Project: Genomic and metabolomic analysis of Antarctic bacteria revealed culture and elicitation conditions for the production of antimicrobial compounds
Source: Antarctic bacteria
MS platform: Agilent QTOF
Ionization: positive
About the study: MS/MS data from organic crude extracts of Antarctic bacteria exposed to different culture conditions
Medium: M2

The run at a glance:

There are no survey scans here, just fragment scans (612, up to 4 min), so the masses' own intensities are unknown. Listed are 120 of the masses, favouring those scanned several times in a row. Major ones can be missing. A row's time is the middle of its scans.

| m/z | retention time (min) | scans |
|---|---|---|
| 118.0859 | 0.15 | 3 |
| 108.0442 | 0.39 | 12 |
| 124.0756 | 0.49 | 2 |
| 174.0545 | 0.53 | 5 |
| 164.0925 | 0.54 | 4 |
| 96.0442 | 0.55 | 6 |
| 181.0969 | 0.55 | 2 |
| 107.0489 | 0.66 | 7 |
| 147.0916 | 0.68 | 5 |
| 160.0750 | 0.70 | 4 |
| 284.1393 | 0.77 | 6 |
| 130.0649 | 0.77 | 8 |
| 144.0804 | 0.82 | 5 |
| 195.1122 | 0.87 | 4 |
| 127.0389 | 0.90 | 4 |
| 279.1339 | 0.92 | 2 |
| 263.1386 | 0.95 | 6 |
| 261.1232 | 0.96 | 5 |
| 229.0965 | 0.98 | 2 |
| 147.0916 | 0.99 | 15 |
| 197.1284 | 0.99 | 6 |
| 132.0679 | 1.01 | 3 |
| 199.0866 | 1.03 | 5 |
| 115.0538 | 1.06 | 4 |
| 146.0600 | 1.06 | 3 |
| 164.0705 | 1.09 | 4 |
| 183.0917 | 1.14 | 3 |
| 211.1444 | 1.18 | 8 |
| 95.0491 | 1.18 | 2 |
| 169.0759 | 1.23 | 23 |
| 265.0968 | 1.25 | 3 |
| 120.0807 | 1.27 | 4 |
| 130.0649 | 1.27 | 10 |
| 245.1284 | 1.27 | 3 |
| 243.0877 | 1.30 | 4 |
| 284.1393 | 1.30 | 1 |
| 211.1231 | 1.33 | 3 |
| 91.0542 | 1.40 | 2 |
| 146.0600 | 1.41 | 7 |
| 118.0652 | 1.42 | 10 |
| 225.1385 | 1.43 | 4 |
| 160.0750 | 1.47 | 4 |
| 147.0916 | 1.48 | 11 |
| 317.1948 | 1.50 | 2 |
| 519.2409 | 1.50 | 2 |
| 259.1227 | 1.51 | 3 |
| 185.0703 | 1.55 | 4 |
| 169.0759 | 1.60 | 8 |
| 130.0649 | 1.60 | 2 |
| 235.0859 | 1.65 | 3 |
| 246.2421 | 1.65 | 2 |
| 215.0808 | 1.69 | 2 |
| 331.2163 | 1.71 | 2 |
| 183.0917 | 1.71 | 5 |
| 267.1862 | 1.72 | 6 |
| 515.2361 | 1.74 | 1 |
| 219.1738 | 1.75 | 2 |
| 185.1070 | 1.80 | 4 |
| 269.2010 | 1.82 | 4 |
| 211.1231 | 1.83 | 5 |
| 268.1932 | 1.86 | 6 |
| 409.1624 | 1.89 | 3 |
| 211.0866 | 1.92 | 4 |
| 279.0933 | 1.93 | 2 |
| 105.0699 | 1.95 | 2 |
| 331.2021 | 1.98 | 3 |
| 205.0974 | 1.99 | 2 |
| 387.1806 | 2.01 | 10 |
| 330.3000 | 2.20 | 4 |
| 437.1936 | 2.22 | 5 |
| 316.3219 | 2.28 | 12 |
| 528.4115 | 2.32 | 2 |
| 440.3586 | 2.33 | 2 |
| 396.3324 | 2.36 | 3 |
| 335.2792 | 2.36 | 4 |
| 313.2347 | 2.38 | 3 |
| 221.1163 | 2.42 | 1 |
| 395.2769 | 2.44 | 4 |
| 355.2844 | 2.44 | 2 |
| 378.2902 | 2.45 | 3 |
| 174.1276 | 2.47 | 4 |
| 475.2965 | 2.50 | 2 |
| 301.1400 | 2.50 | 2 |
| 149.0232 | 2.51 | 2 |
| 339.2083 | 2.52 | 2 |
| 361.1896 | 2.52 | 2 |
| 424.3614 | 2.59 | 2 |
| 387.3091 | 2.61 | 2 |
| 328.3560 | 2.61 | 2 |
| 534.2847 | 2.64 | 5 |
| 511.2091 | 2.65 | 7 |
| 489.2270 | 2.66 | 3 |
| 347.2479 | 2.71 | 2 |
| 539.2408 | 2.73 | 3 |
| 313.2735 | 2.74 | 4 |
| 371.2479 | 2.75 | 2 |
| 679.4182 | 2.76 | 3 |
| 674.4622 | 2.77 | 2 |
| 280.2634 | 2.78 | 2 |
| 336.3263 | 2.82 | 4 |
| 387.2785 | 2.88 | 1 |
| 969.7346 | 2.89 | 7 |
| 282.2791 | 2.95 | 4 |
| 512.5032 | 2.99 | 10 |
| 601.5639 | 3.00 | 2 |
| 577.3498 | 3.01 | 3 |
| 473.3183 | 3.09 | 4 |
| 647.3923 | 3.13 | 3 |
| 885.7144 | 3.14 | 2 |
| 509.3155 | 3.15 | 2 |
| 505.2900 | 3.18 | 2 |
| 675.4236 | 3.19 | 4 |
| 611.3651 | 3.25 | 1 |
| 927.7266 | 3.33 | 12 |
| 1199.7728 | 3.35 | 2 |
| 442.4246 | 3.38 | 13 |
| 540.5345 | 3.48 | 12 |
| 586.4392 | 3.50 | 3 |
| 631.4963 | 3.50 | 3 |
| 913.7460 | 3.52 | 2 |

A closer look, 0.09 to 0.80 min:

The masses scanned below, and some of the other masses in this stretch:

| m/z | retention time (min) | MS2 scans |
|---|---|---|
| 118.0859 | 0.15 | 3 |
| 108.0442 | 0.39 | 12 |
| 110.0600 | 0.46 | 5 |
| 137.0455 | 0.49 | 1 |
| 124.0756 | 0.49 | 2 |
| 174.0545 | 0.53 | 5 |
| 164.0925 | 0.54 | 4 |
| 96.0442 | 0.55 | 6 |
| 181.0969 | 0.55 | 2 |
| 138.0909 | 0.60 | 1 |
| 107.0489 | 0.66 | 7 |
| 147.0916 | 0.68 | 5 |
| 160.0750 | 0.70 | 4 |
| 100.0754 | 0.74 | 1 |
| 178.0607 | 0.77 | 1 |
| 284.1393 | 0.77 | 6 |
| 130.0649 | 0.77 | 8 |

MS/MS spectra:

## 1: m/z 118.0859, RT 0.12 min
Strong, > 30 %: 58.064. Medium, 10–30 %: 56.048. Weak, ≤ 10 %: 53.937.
Composition C5H12NO2+; not identified further. (p = 0.99).
Peak formulas, by exact mass:
  58.064 C3H8N+
  56.048 C3H6N+

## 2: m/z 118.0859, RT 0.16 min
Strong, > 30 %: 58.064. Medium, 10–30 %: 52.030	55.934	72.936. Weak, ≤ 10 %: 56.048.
Composition C5H12NO2+; not identified further. (p = 0.99).
Peak formulas, by exact mass:
  58.064 C3H8N+
  56.048 C3H6N+

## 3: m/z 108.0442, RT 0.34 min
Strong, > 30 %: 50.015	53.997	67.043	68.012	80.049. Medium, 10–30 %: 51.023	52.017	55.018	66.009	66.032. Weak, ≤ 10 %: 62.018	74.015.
Composition C6H6NO+; not identified further. (p = 1.00).
Peak formulas, by exact mass:
  80.049 C5H6N+
  68.012 C3H2NO+
  55.018 C3H3O+
  53.997 C2NO+
  51.023 C4H3+

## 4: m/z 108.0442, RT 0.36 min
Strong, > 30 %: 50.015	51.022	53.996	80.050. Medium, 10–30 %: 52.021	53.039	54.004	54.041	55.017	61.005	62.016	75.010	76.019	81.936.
Composition C6H6NO+; not identified further. (p = 0.94).
Peak formulas, by exact mass:
  80.050 C5H6N+
  55.017 C3H3O+
  53.996 C2NO+
  53.039 C4H5+
  51.022 C4H3+

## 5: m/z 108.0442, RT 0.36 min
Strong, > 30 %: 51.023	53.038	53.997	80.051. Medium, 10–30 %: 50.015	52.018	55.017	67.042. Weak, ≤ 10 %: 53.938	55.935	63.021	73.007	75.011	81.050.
Composition C6H6NO+; not identified further. (p = 0.94).
Peak formulas, by exact mass:
  80.051 C5H6N+
  63.021 C5H3+
  55.017 C3H3O+
  53.997 C2NO+
  53.038 C4H5+
  52.018 C3H2N+
  51.023 C4H3+

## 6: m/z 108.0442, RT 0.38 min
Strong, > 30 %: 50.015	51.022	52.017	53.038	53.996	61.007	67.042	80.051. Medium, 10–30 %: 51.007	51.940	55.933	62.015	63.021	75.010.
Composition C6H6NO+; not identified further. (p = 0.96).
Peak formulas, by exact mass:
  80.051 C5H6N+
  63.021 C5H3+
  53.996 C2NO+
  53.038 C4H5+
  52.017 C3H2N+
  51.022 C4H3+

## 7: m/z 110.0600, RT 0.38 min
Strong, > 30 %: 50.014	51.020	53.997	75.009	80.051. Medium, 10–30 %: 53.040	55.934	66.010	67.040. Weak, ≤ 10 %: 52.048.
Ion C6H8NO+, likely [M+H]+ of C6H7NO; structure open. (p = 0.95).
Peak formulas, by exact mass:
  80.051 C5H6N+
  53.997 C2NO+
  53.040 C4H5+

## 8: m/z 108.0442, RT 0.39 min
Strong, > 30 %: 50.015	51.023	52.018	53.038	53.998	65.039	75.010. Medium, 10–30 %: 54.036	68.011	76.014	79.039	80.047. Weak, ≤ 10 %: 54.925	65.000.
Composition C6H6NO+; not identified further. (p = 0.96).
Peak formulas, by exact mass:
  68.011 C3H2NO+
  65.039 C5H5+
  53.998 C2NO+
  53.038 C4H5+
  52.018 C3H2N+
  51.023 C4H3+

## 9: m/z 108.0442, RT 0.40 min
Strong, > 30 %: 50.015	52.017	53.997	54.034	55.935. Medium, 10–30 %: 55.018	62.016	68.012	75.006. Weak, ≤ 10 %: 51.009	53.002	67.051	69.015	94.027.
Best ion formula, uncertain: C6H6NO+. (p = 0.71).
Peak formulas, by exact mass:
  94.027 C5H4NO+
  68.012 C3H2NO+
  55.018 C3H3O+
  54.034 C3H4N+
  53.997 C2NO+
  53.002 C3HO+
  52.017 C3H2N+

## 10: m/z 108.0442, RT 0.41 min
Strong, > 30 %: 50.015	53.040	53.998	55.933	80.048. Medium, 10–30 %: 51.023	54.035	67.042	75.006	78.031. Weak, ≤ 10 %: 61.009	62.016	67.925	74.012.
Composition C6H6NO+; not identified further. (p = 0.94).
Peak formulas, by exact mass:
  80.048 C5H6N+
  54.035 C3H4N+
  53.998 C2NO+
  53.040 C4H5+
  51.023 C4H3+

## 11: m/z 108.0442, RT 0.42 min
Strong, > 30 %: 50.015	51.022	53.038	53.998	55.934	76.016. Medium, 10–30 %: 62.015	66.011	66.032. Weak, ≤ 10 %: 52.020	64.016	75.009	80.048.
Composition C6H6NO+; not identified further. (p = 0.94).
Peak formulas, by exact mass:
  80.048 C5H6N+
  66.032 C4H4N+
  53.998 C2NO+
  53.038 C4H5+
  51.022 C4H3+

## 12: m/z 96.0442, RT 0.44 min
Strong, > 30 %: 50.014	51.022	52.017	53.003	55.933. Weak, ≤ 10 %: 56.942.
Ion C5H6NO+, likely [M+H]+ of C5H5NO; structure open. (p = 0.86).
Structure candidates for C5H5NO [M+H]+, most likely first:
  2-Pyridone, O=c1cccc[nH]1: 34%
  pyran-4-imine, N=c1ccocc1: 6%
  4-Pyridinol, O=c1cc[nH]cc1: 5%
  3-hydroxypyridine, Oc1cccnc1: 3%
  something else: 52%
Peak formulas, by exact mass:
  53.003 C3HO+
  52.017 C3H2N+
  51.022 C4H3+

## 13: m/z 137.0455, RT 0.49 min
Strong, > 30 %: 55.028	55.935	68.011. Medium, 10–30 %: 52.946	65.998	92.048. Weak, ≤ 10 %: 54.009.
Best ion formula, uncertain: C5H5N4O+. Much of the strong signal is not assigned to this ion.

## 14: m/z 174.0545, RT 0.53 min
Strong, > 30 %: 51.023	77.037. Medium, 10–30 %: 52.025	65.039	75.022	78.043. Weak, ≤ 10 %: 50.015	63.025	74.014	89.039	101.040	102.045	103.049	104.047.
Composition C10H8NO2+; not identified further. (p = 0.98).
Peak formulas, by exact mass:
  89.039 C7H5+
  77.037 C6H5+
  65.039 C5H5+
  51.023 C4H3+

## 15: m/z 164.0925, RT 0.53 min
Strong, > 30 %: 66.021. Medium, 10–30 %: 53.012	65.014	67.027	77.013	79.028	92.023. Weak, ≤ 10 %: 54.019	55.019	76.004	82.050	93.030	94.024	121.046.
Tentatively 6-dimethylaminopurine, CN(C)c1ncnc2nc[nH]c12 (C7H9N5, [M+H]+). (p = 0.54).
Structure candidates for C7H9N5 [M+H]+, most likely first:
  6-dimethylaminopurine, CN(C)c1ncnc2nc[nH]c12: 54%
  something else: 46%
Peak formulas, by exact mass:
  92.023 C4H2N3+
  79.028 C4H3N2+
  77.013 C4HN2+
  67.027 C3H3N2+
  65.014 C3HN2+
  53.012 C2HN2+

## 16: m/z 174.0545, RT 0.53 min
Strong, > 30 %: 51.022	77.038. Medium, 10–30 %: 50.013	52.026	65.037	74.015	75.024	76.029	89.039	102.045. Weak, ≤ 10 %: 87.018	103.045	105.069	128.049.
Composition C10H8NO2+; not identified further. (p = 0.98).
Peak formulas, by exact mass:
  128.049 C9H6N+
  89.039 C7H5+
  77.038 C6H5+
  65.037 C5H5+
  51.022 C4H3+

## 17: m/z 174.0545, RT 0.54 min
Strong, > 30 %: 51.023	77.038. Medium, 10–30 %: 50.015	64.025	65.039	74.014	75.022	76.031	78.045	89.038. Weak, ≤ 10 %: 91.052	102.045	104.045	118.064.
Composition C10H8NO2+; not identified further. (p = 0.98).
Peak formulas, by exact mass:
  118.064 C8H8N+
  89.038 C7H5+
  77.038 C6H5+
  65.039 C5H5+
  51.023 C4H3+

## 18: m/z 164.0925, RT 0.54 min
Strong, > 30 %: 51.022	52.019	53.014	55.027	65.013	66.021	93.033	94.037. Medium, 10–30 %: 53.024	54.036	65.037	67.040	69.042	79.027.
Ion C7H10N5+, likely [M+H]+ of C7H9N5; structure open. (p = 0.96).
Structure candidates, most likely first:
  6-dimethylaminopurine, CN(C)c1ncnc2nc[nH]c12 as [M+H]+: 43%
  3,9-dimethyladenine, Cn1cnc2c(N)nc[n+](C)c21 as [M]+: 12%
  something else: 45%
Peak formulas, by exact mass:
  65.013 C3HN2+
  53.014 C2HN2+
  52.019 C3H2N+
  51.022 C4H3+

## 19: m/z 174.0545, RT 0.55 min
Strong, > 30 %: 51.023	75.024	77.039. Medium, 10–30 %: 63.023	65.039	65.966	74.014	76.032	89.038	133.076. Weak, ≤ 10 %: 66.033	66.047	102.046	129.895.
Composition C10H8NO2+; not identified further. (p = 0.98).
Peak formulas, by exact mass:
  89.038 C7H5+
  77.039 C6H5+
  66.033 C4H4N+
  65.039 C5H5+
  63.023 C5H3+
  51.023 C4H3+

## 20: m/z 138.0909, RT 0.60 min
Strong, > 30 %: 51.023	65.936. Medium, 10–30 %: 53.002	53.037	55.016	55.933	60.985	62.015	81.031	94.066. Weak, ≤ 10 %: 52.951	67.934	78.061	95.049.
Tentatively Tyramine, NCCc1ccc(O)cc1 or a related isomer (C8H11NO, [M+H]+). (p = 0.65).
Structure candidates for C8H11NO [M+H]+, most likely first:
  Tyramine, NCCc1ccc(O)cc1: 43%
  4-Methoxybenzylamine, COc1ccc(CN)cc1: 4%
  2-(furan-2-yl)pyrrolidine, c1coc(C2CCCN2)c1: 3%
  something else: 50%
Peak formulas, by exact mass:
  95.049 C6H7O+
  94.066 C6H8N+
  55.016 C3H3O+
  53.037 C4H5+
  53.002 C3HO+
  51.023 C4H3+

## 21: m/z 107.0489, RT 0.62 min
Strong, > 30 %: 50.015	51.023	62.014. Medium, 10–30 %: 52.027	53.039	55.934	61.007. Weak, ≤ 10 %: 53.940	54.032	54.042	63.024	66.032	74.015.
Composition C7H7O+; not identified further. (p = 0.99).
Peak formulas, by exact mass:
  53.039 C4H5+
  51.023 C4H3+

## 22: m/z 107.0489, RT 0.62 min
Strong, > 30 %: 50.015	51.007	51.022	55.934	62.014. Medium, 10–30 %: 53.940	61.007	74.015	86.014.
Composition C7H7O+; not identified further. (p = 0.99).
Peak formulas, by exact mass:
  51.022 C4H3+

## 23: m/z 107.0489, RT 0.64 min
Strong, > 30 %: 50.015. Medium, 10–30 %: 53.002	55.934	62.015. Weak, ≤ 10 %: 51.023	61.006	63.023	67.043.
Composition C7H7O+; not identified further. (p = 0.99).
Peak formulas, by exact mass:
  63.023 C5H3+
  53.002 C3HO+
  51.023 C4H3+

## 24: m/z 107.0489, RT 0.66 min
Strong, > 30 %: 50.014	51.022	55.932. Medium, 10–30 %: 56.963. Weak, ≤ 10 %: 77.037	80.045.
Composition C7H7O+; not identified further. (p = 0.99).
Peak formulas, by exact mass:
  77.037 C6H5+
  51.022 C4H3+

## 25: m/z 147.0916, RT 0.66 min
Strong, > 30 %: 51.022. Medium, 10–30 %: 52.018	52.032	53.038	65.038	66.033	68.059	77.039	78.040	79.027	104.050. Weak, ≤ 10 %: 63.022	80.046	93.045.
Ion C9H11N2+, likely [M+H]+ of C9H10N2; structure open. (p = 0.85).
Structure candidates for C9H10N2 [M+H]+, most likely first:
  Dimethylbenzimidazole, Cc1cc2nc[nH]c2cc1C: 44%
  something else: 56%
Peak formulas, by exact mass:
  104.050 C7H6N+
  93.045 C5H5N2+
  79.027 C4H3N2+
  77.039 C6H5+
  66.033 C4H4N+
  65.038 C5H5+
  63.022 C5H3+
  53.038 C4H5+
  52.018 C3H2N+
  51.022 C4H3+

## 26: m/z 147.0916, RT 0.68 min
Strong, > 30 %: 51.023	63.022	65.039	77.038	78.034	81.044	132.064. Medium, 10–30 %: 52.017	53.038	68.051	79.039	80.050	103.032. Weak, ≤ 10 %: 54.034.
Ion C9H11N2+, likely [M+H]+ of C9H10N2; structure open. (p = 0.78).
Structure candidates for C9H10N2 [M+H]+, most likely first:
  Dimethylbenzimidazole, Cc1cc2nc[nH]c2cc1C: 50%
  1,3-Dimethylpyrrolo[1,2-a]pyrazine, Cc1cn2cccc2c(C)n1: 6%
  3,4-Dimethylpyrrolo[1,2-a]pyrazine, Cc1ncc2cccn2c1C: 5%
  something else: 39%
Peak formulas, by exact mass:
  81.044 C4H5N2+
  80.050 C5H6N+
  78.034 C5H4N+
  77.038 C6H5+
  65.039 C5H5+
  63.022 C5H3+
  54.034 C3H4N+
  53.038 C4H5+
  52.017 C3H2N+
  51.023 C4H3+

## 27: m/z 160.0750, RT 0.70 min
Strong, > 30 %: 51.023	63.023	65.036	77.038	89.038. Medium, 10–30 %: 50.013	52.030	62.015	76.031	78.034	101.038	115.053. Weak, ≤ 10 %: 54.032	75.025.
Composition C10H10NO+; not identified further. (p = 1.00).
Peak formulas, by exact mass:
  115.053 C9H7+
  101.038 C8H5+
  89.038 C7H5+
  78.034 C5H4N+
  77.038 C6H5+
  63.023 C5H3+
  54.032 C3H4N+
  51.023 C4H3+

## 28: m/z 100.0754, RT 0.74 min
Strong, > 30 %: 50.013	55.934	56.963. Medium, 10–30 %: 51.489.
Best ion formula, uncertain: C5H10NO+. Much of the strong signal is not assigned to this ion.

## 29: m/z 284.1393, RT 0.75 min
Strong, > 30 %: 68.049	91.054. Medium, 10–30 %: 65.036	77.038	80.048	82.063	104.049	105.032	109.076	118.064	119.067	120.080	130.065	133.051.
Ion C16H18N3O2+, likely [M+H]+ of C16H17N3O2; structure open. (p = 0.77).
Peak formulas, by exact mass:
  130.065 C9H8N+
  120.080 C8H10N+
  118.064 C8H8N+
  109.076 C6H9N2+
  104.049 C7H6N+
  91.054 C7H7+
  82.063 C5H8N+
  80.048 C5H6N+
  77.038 C6H5+
  68.049 C4H6N+

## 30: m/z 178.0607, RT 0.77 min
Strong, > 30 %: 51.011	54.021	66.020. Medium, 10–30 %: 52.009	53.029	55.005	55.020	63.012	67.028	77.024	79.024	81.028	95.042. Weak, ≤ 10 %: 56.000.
Best ion formula, uncertain: C8H8N3O2+. A better scan would help confirm this. (p = 0.72).
Peak formulas, by exact mass:
  67.028 C3H3N2+

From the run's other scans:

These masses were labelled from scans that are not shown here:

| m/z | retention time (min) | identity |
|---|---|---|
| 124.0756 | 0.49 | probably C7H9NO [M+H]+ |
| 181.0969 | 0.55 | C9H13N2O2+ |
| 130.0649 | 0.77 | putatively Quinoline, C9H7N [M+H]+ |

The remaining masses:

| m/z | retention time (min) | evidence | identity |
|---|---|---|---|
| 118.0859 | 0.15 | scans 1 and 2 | C5H12NO2+ |
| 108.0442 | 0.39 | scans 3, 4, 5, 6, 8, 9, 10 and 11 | C6H6NO+ |
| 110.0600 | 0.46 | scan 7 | probably C6H7NO [M+H]+ |
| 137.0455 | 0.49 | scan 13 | tentatively C5H5N4O+ (the spectrum may be mixed) |
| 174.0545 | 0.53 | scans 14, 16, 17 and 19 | C10H8NO2+ |
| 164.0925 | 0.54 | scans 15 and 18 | tentatively 6-dimethylaminopurine, C7H9N5 [M+H]+ |
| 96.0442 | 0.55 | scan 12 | probably C5H5NO [M+H]+ |
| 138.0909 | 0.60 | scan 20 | tentatively Tyramine or an isomer, C8H11NO [M+H]+ |
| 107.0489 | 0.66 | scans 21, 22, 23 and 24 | C7H7O+ |
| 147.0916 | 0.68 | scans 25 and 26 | probably C9H10N2 [M+H]+ |
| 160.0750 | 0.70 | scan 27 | C10H10NO+ |
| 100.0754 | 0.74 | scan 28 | tentatively C5H10NO+ (the spectrum may be mixed) |
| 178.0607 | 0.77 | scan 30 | tentatively C8H8N3O2+ |
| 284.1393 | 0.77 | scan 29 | probably C16H17N3O2 [M+H]+ |